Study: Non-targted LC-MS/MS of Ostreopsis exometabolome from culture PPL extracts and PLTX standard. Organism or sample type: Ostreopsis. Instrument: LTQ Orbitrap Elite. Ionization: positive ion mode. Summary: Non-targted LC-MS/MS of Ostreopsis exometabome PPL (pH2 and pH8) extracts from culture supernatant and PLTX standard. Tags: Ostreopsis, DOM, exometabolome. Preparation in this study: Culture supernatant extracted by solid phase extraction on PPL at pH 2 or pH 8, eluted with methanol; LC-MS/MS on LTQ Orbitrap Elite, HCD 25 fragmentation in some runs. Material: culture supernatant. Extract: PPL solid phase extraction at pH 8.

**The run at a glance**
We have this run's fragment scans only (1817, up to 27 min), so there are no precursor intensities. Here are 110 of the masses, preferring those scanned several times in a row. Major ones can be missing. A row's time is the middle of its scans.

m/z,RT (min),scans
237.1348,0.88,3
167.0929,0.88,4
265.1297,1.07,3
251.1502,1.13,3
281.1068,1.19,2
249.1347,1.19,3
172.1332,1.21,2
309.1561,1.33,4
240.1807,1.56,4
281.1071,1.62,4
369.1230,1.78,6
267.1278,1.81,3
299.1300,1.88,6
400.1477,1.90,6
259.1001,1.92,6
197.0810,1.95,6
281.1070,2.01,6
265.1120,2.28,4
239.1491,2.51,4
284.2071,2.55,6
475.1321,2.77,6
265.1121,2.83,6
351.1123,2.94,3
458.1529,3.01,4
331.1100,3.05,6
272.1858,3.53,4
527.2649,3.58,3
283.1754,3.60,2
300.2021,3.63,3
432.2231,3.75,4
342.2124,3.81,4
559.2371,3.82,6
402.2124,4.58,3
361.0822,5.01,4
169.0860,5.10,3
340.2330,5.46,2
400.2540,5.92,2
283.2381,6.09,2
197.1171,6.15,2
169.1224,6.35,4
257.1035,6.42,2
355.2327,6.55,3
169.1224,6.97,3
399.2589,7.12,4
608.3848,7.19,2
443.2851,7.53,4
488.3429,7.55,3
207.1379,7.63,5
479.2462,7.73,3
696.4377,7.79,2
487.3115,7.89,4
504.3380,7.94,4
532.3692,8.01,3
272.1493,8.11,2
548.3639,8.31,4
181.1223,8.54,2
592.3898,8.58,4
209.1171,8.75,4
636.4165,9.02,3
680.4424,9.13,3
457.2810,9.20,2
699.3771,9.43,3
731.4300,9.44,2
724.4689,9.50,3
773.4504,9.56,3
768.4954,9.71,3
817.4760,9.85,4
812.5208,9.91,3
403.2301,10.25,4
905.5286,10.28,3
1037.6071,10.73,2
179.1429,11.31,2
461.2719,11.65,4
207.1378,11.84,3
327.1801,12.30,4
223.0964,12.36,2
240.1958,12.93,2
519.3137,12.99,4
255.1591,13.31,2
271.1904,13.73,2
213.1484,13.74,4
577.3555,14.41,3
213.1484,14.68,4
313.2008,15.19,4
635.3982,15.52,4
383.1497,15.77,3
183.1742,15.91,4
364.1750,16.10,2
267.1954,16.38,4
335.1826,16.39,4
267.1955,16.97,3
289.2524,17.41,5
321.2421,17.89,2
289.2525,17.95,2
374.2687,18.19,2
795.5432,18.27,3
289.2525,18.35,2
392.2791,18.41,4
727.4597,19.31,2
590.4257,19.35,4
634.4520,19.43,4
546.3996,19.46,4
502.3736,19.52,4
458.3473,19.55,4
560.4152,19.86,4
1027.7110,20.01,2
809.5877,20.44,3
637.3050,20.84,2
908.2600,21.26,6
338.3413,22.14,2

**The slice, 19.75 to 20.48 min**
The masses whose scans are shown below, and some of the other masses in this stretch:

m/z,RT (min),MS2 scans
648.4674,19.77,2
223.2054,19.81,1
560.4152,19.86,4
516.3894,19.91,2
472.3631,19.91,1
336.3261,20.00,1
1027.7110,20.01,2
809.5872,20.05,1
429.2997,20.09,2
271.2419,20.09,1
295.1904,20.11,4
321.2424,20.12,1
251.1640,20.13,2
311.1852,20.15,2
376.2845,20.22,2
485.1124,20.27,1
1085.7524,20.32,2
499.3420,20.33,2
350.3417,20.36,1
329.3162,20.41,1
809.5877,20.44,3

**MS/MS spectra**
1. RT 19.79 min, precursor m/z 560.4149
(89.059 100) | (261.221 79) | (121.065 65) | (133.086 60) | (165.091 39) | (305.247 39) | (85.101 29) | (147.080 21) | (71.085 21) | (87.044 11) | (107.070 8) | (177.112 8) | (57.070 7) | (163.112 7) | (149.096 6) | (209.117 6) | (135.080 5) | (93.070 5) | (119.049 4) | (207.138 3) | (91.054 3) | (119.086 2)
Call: Ion C30H58NO8+, likely [M+NH4]+ of C30H54O8; structure open. (p = 0.96).
Annotated peaks: 57.070 C4H9+; 71.085 C5H11+; 85.101 C6H13+; 87.044 C4H7O2+; 93.070 C7H9+; 107.070 C4H11O3+; 121.065 C8H9O+; 135.080 C9H11O+; 147.080 C10H11O+; 149.096 C10H13O+; 163.112 C11H15O+; 165.091 C10H13O2+; 209.117 C12H17O3+; 261.221 C18H29O+; 305.247 C20H33O2+

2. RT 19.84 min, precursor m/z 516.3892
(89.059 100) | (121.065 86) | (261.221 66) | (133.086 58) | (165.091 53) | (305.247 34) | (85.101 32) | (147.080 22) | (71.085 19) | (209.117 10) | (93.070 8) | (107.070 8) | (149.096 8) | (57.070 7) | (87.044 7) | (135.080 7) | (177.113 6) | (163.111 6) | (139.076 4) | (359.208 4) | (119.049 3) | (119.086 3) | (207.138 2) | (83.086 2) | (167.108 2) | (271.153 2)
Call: [M+NH4]+ of C28H50O7; a weak lead is CCCCCCCCCCc1ccc(OCCOCCOCCOCCOCCOCCO)cc1 or something close to it. (p = 0.52).
Possible structures for C28H50O7 [M+NH4]+ (probability): CCCCCCCCCCc1ccc(OCCOCCOCCOCCOCCOCCO)cc1 0.30; CCCCCCCC(C)(C)c1ccc(OCCOCCOCCOCCOCCOCCO)cc1 (in silico) 0.03; none of these 0.67
Annotated peaks: 57.070 C4H9+; 71.085 C5H11+; 85.101 C6H13+; 87.044 C4H7O2+; 93.070 C7H9+; 107.070 C4H11O3+; 121.065 C8H9O+; 135.080 C9H11O+; 147.080 C10H11O+; 149.096 C10H13O+; 163.111 C11H15O+; 165.091 C10H13O2+; 209.117 C12H17O3+; 261.221 C18H29O+

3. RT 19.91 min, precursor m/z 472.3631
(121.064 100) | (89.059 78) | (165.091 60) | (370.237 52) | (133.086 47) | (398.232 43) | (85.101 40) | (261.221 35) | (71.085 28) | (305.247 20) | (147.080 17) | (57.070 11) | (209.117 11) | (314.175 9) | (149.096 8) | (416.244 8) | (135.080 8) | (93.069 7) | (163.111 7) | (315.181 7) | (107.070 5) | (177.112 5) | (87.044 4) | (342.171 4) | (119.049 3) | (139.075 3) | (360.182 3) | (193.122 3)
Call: Ion C26H50NO6+, likely [M+NH4]+ of C26H46O6; structure open. (p = 0.97).
Annotated peaks: 57.070 C4H9+; 71.085 C5H11+; 85.101 C6H13+; 87.044 C4H7O2+; 93.069 C7H9+; 107.070 C4H11O3+; 121.064 C8H9O+; 135.080 C9H11O+; 147.080 C10H11O+; 149.096 C10H13O+; 163.111 C11H15O+; 165.091 C10H13O2+; 209.117 C12H17O3+

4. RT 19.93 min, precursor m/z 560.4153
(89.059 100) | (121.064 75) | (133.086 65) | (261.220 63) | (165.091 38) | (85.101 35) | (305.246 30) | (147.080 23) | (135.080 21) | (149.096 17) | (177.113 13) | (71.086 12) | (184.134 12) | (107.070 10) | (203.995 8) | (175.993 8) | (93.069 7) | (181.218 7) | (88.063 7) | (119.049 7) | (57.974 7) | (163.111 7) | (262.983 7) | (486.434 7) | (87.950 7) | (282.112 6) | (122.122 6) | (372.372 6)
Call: Ion C30H58NO8+, likely [M+NH4]+ of C30H54O8; structure open. (p = 0.94).
Annotated peaks: 71.086 C5H11+; 85.101 C6H13+; 93.069 C7H9+; 107.070 C4H11O3+; 119.049 C8H7O+; 121.064 C8H9O+; 135.080 C9H11O+; 147.080 C10H11O+; 149.096 C10H13O+; 163.111 C11H15O+; 165.091 C10H13O2+; 261.220 C18H29O+; 305.246 C20H33O2+

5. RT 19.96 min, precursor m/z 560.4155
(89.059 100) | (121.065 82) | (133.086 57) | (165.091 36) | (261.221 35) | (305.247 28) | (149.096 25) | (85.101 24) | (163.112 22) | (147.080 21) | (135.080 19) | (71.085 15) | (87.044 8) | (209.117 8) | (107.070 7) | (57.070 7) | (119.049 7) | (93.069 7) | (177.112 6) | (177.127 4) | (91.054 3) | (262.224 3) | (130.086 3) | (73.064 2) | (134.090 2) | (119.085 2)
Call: Ion C30H58NO8+, likely [M+NH4]+ of C30H54O8; structure open. (p = 0.98).
Possible structures for C30H54O8 [M+NH4]+ (probability): CCCCCCCCCCc1ccc(OCCOCCOCCOCCOCCOCCOCCO)cc1 (in silico) 0.14; CCCCCCCC(C)(C)c1ccc(OCCOCCOCCOCCOCCOCCOCCO)cc1 (in silico) 0.04; none of these 0.82
Annotated peaks: 57.070 C4H9+; 71.085 C5H11+; 85.101 C6H13+; 87.044 C4H7O2+; 93.069 C7H9+; 107.070 C4H11O3+; 119.049 C8H7O+; 121.065 C8H9O+; 135.080 C9H11O+; 147.080 C10H11O+; 149.096 C10H13O+; 163.112 C11H15O+; 165.091 C10H13O2+; 209.117 C12H17O3+; 261.221 C18H29O+; 305.247 C20H33O2+

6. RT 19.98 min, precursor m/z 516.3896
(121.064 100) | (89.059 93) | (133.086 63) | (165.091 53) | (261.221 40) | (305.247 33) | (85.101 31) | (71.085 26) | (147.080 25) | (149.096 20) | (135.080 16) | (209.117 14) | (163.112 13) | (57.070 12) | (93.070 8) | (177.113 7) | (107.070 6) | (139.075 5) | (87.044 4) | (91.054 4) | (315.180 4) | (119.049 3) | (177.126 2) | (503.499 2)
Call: Ion C28H54NO7+, likely [M+NH4]+ of C28H50O7; structure open. (p = 0.99).
Possible structures for C28H50O7 [M+NH4]+ (probability): CCCCCCCCCCc1ccc(OCCOCCOCCOCCOCCOCCO)cc1 0.15; none of these 0.85
Annotated peaks: 57.070 C4H9+; 71.085 C5H11+; 85.101 C6H13+; 87.044 C4H7O2+; 91.054 C7H7+; 93.070 C7H9+; 107.070 C4H11O3+; 121.064 C8H9O+; 135.080 C9H11O+; 139.075 C8H11O2+; 147.080 C10H11O+; 149.096 C10H13O+; 163.112 C11H15O+; 165.091 C10H13O2+; 209.117 C12H17O3+; 261.221 C18H29O+

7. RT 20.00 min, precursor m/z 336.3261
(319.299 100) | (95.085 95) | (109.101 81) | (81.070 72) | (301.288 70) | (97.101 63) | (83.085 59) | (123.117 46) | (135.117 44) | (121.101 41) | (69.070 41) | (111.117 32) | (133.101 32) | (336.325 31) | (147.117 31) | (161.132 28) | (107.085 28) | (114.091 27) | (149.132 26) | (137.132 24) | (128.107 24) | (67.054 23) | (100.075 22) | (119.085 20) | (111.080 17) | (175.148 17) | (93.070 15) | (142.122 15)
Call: Ion C22H42NO+, likely [M+H]+ of C22H41NO; structure open. (p = 0.95).
Annotated peaks: 67.054 C5H7+; 69.070 C5H9+; 81.070 C6H9+; 83.085 C6H11+; 93.070 C7H9+; 95.085 C7H11+; 97.101 C7H13+; 100.075 C5H10NO+; 107.085 C8H11+; 109.101 C8H13+; 111.080 C7H11O+; 111.117 C8H15+; 114.091 C6H12NO+; 119.085 C9H11+; 121.101 C9H13+; 123.117 C9H15+; 128.107 C7H14NO+; 133.101 C10H13+; 135.117 C10H15+; 137.132 C10H17+; 142.122 C8H16NO+; 147.117 C11H15+; 149.132 C11H17+; 161.132 C12H17+; 175.148 C13H19+; 301.288 C22H37+ (loss of H2O + NH3); 319.299 C22H39O+ (loss of NH3); 336.325 C22H42NO+ precursor

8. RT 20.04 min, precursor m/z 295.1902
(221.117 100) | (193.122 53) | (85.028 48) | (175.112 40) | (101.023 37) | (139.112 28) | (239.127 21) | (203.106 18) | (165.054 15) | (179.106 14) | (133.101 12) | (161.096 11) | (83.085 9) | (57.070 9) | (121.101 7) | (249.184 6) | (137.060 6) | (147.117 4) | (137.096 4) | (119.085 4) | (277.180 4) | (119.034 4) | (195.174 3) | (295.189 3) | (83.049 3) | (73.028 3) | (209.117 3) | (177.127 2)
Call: Ion C17H27O4+, likely [M+H]+ of C17H26O4; structure open. (p = 0.87).
Annotated peaks: 57.070 C4H9+; 83.085 C6H11+; 85.028 C4H5O2+; 101.023 C4H5O3+; 121.101 C9H13+; 133.101 C10H13+; 137.060 C8H9O2+; 139.112 C9H15O+; 147.117 C11H15+; 161.096 C11H13O+; 165.054 C9H9O3+; 175.112 C12H15O+; 179.106 C11H15O2+; 193.122 C12H17O2+; 221.117 C13H17O3+ (loss of C4H10O); 239.127 C13H19O4+ (loss of C4H8); 249.184 C16H25O2+ (loss of CH2O2); 295.189 C17H27O4+ precursor

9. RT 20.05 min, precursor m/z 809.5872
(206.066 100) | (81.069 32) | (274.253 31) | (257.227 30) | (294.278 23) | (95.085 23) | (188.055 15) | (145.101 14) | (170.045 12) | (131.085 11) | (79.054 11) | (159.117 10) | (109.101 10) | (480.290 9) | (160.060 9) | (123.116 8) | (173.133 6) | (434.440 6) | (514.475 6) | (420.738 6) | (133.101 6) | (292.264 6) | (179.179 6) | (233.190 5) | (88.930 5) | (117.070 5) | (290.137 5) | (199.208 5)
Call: Small ions: 173.133 C13H17+, 170.045 C7H8NO4+, 159.117 C12H15+, 145.101 C11H13+, 133.101 C10H13+, 131.085 C10H11+, 123.116 C9H15+, 117.070 C9H9+, 109.101 C8H13+, 95.085 C7H11+, 81.069 C6H9+, 79.054 C6H7+. No confident formula. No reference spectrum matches.

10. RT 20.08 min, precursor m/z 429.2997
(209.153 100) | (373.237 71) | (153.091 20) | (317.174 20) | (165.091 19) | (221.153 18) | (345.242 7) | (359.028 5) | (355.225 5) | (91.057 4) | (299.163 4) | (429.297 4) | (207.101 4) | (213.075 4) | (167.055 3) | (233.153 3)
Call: Ion C27H41O4+, likely [M+H]+ of C27H40O4; structure open. (p = 0.98).
Annotated peaks: 153.091 C9H13O2+; 165.091 C10H13O2+; 209.153 C13H21O2+; 221.153 C14H21O2+; 317.174 C19H25O4+; 345.242 C22H33O3+ (loss of C5H8O); 355.225 C23H31O3+ (loss of C4H10O); 373.237 C23H33O4+ (loss of C4H8); 429.297 C27H41O4+ precursor

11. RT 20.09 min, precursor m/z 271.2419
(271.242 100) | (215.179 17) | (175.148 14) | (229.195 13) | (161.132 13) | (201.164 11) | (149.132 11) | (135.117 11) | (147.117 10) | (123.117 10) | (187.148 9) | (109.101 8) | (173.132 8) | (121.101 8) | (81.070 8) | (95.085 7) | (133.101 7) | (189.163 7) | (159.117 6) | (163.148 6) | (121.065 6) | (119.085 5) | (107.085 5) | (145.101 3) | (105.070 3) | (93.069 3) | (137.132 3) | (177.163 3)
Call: The ion is C20H31+. (p = 1.00).
Annotated peaks: 81.070 C6H9+; 93.069 C7H9+; 95.085 C7H11+; 105.070 C8H9+; 107.085 C8H11+; 109.101 C8H13+; 119.085 C9H11+; 121.101 C9H13+; 123.117 C9H15+; 133.101 C10H13+; 135.117 C10H15+; 137.132 C10H17+; 145.101 C11H13+; 147.117 C11H15+; 149.132 C11H17+; 159.117 C12H15+; 161.132 C12H17+; 163.148 C12H19+; 173.132 C13H17+ (loss of C7H14); 175.148 C13H19+ (loss of C7H12); 177.163 C13H21+ (loss of C7H10); 187.148 C14H19+ (loss of C6H12); 189.163 C14H21+ (loss of C6H10); 201.164 C15H21+ (loss of C5H10); 215.179 C16H23+ (loss of C4H8); 229.195 C17H25+ (loss of C3H6); 271.242 C20H31+ precursor

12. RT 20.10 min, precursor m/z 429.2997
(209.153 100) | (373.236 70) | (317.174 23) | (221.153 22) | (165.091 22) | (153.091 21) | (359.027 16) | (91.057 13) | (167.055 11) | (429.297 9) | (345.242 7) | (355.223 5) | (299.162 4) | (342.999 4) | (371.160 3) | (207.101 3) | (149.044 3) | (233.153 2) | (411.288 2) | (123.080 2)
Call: Ion C27H41O4+, likely [M+H]+ of C27H40O4; structure open. (p = 0.97).
Annotated peaks: 153.091 C9H13O2+; 165.091 C10H13O2+; 209.153 C13H21O2+; 221.153 C14H21O2+; 317.174 C19H25O4+; 345.242 C22H33O3+ (loss of C5H8O); 373.236 C23H33O4+ (loss of C4H8); 429.297 C27H41O4+ precursor

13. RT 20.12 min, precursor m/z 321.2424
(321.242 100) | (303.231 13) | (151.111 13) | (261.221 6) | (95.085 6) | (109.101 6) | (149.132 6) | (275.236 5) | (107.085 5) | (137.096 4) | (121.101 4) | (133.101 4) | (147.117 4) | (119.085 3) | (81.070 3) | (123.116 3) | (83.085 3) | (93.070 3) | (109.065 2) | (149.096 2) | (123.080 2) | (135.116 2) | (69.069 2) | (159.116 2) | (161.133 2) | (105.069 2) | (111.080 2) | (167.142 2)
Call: Ion C20H33O3+, likely [M+H]+ of C20H32O3; structure open. (p = 0.85).
Possible structures for C20H32O3 [M+H]+ (probability): 12,15-Epoxy-13,14-dimethyloctadeca-12,14,16-trienoic acid, CC=Cc1oc(CCCCCCCCCCC(=O)O)c(C)c1C 0.33; 6-Oxocativic acid, CC1=CC(=O)C2C(C)(C)CCCC2(C)C1CCC(C)CC(=O)O 0.06; none of these 0.61
Annotated peaks: 69.069 C5H9+; 81.070 C6H9+; 83.085 C6H11+; 93.070 C7H9+; 95.085 C7H11+; 105.069 C8H9+; 107.085 C8H11+; 109.065 C7H9O+; 109.101 C8H13+; 111.080 C7H11O+; 119.085 C9H11+; 121.101 C9H13+; 123.080 C8H11O+; 123.116 C9H15+; 133.101 C10H13+; 135.116 C10H15+; 137.096 C9H13O+; 147.117 C11H15+; 149.096 C10H13O+; 149.132 C11H17+; 151.111 C10H15O+; 159.116 C12H15+; 161.133 C12H17+; 167.142 C11H19O+; 261.221 C18H29O+ (loss of C2H4O2); 275.236 C19H31O+ (loss of CH2O2); 303.231 C20H31O2+ (loss of H2O); 321.242 C20H33O3+ precursor

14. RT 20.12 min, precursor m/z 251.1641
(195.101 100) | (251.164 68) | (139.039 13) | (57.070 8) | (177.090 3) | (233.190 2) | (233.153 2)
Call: [M+H]+ of C15H22O3; a weak lead is 3,5-Di-Tert-Butyl-4-Hydroxybenzoic Acid, CC(C)(C)c1cc(C(=O)O)cc(C(C)(C)C)c1O or something close to it. (p = 0.57).
Possible structures for C15H22O3 [M+H]+ (probability): 3,5-Di-Tert-Butyl-4-Hydroxybenzoic Acid, CC(C)(C)c1cc(C(=O)O)cc(C(C)(C)C)c1O 0.28; none of these 0.72
Annotated peaks: 57.070 C4H9+; 139.039 C7H7O3+; 195.101 C11H15O3+ (loss of C4H8); 251.164 C15H23O3+ precursor

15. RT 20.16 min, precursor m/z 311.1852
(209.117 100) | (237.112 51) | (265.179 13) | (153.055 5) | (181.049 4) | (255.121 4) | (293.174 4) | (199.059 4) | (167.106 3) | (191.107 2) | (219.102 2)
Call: Ion C17H27O5+, likely [M+H]+ of C17H26O5; structure open. (p = 0.82).
Annotated peaks: 153.055 C8H9O3+; 181.049 C9H9O4+; 209.117 C12H17O3+; 237.112 C13H17O4+ (loss of C4H10O); 265.179 C16H25O3+ (loss of CH2O2); 293.174 C17H25O4+ (loss of H2O)

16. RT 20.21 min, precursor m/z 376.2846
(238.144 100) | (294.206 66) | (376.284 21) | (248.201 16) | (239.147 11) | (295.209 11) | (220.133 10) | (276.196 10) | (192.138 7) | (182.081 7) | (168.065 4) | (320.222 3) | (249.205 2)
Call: The ion is C23H38NO3+. (p = 0.99).
Annotated peaks: 182.081 C9H12NO3+; 192.138 C12H18NO+; 220.133 C13H18NO2+; 238.144 C13H20NO3+; 248.201 C16H26NO+; 276.196 C17H26NO2+; 294.206 C17H28NO3+ (loss of C6H10); 376.284 C23H38NO3+ precursor

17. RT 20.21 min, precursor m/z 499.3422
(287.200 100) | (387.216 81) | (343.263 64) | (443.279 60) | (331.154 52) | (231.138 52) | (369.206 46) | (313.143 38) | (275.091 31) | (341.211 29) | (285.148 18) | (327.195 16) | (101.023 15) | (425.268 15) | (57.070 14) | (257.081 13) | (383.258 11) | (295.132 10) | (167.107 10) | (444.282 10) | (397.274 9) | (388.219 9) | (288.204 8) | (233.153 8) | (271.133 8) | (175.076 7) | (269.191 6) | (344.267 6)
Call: The ion is C31H47O5+. (p = 0.96).
Annotated peaks: 57.070 C4H9+; 101.023 C4H5O3+; 167.107 C10H15O2+; 175.076 C11H11O2+; 231.138 C15H19O2+; 233.153 C15H21O2+; 257.081 C15H13O4+; 269.191 C19H25O+; 271.133 C17H19O3+; 275.091 C15H15O5+; 285.148 C18H21O3+; 287.200 C19H27O2+; 313.143 C19H21O4+; 327.195 C21H27O3+; 331.154 C19H23O5+; 341.211 C22H29O3+; 343.263 C23H35O2+; 369.206 C23H29O4+; 383.258 C25H35O3+; 387.216 C23H31O5+; 397.274 C26H37O3+; 425.268 C27H37O4+ (loss of C4H10O); 443.279 C27H39O5+ (loss of C4H8)

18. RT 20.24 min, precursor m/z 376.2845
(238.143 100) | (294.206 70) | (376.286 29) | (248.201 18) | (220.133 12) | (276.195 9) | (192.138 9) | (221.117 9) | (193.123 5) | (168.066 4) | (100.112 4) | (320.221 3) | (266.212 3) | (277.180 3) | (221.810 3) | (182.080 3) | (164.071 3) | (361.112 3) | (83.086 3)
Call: The ion is C23H38NO3+. (p = 0.99).
Annotated peaks: 168.066 C8H10NO3+; 192.138 C12H18NO+; 193.123 C12H17O2+; 220.133 C13H18NO2+; 221.117 C13H17O3+; 238.143 C13H20NO3+; 248.201 C16H26NO+; 276.195 C17H26NO2+; 294.206 C17H28NO3+ (loss of C6H10); 376.286 C23H38NO3+ precursor

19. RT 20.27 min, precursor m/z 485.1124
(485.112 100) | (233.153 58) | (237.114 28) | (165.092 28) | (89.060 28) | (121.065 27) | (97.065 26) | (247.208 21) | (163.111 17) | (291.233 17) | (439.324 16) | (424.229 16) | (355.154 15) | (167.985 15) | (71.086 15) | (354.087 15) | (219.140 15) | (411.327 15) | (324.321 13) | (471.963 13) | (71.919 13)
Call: Small ions: 163.111 C11H15O+, 121.065 C8H9O+, 97.065 C6H9O+, 89.060 C4H9O2+, 71.086 C5H11+. Possible markers: 89.060 (polyethylene glycol unit). No confident formula. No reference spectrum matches.

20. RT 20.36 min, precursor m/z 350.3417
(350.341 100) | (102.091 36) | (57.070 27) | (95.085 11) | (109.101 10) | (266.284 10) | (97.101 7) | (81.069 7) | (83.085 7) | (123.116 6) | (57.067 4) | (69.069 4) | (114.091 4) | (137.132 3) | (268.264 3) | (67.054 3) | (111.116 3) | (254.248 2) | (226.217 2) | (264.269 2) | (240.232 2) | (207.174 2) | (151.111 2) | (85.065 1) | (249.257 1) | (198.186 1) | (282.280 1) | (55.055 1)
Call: Ion C23H44NO+, likely [M+H]+ of C23H43NO; structure open. (p = 0.93).
Annotated peaks: 57.070 C4H9+; 67.054 C5H7+; 69.069 C5H9+; 81.069 C6H9+; 83.085 C6H11+; 95.085 C7H11+; 97.101 C7H13+; 102.091 C5H12NO+; 109.101 C8H13+; 111.116 C8H15+; 114.091 C6H12NO+; 123.116 C9H15+; 137.132 C10H17+; 151.111 C10H15O+; 207.174 C14H23O+; 226.217 C14H28NO+; 240.232 C15H30NO+; 254.248 C16H32NO+ (loss of C7H12); 266.284 C18H36N+ (loss of C5H8O); 350.341 C23H44NO+ precursor

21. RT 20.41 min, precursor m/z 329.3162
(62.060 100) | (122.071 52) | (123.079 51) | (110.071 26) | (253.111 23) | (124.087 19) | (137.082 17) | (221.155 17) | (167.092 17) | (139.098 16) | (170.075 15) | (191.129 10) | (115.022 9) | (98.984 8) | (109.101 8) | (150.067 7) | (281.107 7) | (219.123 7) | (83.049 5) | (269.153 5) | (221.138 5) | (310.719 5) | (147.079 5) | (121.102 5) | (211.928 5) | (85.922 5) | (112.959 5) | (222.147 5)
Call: Tentative composition C19H41N2O2+.

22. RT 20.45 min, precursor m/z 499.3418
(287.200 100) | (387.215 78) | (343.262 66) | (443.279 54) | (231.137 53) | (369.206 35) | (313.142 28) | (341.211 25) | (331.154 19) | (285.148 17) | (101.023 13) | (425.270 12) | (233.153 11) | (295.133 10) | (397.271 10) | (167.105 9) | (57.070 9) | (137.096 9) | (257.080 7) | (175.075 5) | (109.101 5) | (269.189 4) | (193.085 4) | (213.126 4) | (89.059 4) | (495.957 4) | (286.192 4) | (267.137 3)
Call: The ion is C31H47O5+. (p = 0.96).
Annotated peaks: 57.070 C4H9+; 101.023 C4H5O3+; 109.101 C8H13+; 137.096 C9H13O+; 167.105 C10H15O2+; 175.075 C11H11O2+; 193.085 C11H13O3+; 231.137 C15H19O2+; 233.153 C15H21O2+; 257.080 C15H13O4+; 269.189 C19H25O+; 285.148 C18H21O3+; 287.200 C19H27O2+; 313.142 C19H21O4+; 331.154 C19H23O5+; 341.211 C22H29O3+; 343.262 C23H35O2+; 369.206 C23H29O4+; 387.215 C23H31O5+; 443.279 C27H39O5+ (loss of C4H8)

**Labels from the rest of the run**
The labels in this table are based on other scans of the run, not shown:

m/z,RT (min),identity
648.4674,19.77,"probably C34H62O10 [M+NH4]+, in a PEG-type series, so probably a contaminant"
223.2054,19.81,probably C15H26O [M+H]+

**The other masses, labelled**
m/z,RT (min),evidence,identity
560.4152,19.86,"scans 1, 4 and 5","probably C30H54O8 [M+NH4]+, in a PEG-type series, so probably a contaminant"
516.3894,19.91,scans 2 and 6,"tentatively CCCCCCCCCCc1ccc(OCCOCCOCCOCCOCCOCCO)cc1 or an isomer, C28H50O7 [M+NH4]+, usually a lab contaminant"
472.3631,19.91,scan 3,"probably C26H46O6 [M+NH4]+, in a PEG-type series, so probably a contaminant"
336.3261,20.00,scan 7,probably C22H41NO [M+H]+
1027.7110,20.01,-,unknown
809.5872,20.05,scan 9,unknown
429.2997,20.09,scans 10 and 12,probably C27H40O4 [M+H]+
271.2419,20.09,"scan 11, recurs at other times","C20H31+ (perhaps background, or a peak's tail)"
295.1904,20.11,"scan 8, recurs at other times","probably C17H26O4 [M+H]+ (perhaps background, or a peak's tail)"
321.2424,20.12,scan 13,probably C20H32O3 [M+H]+
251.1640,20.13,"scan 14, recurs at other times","tentatively 3,5-Di-Tert-Butyl-4-Hydroxybenzoic Acid or an isomer, C15H22O3 [M+H]+, usually a lab contaminant (perhaps background, or a peak's tail)"
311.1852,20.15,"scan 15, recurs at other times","probably C17H26O5 [M+H]+ (perhaps background, or a peak's tail)"
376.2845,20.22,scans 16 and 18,C23H38NO3+
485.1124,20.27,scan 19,unknown
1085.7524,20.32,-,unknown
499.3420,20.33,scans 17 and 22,C31H47O5+
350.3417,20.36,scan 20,probably C23H43NO [M+H]+
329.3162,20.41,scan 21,tentatively C19H41N2O2+
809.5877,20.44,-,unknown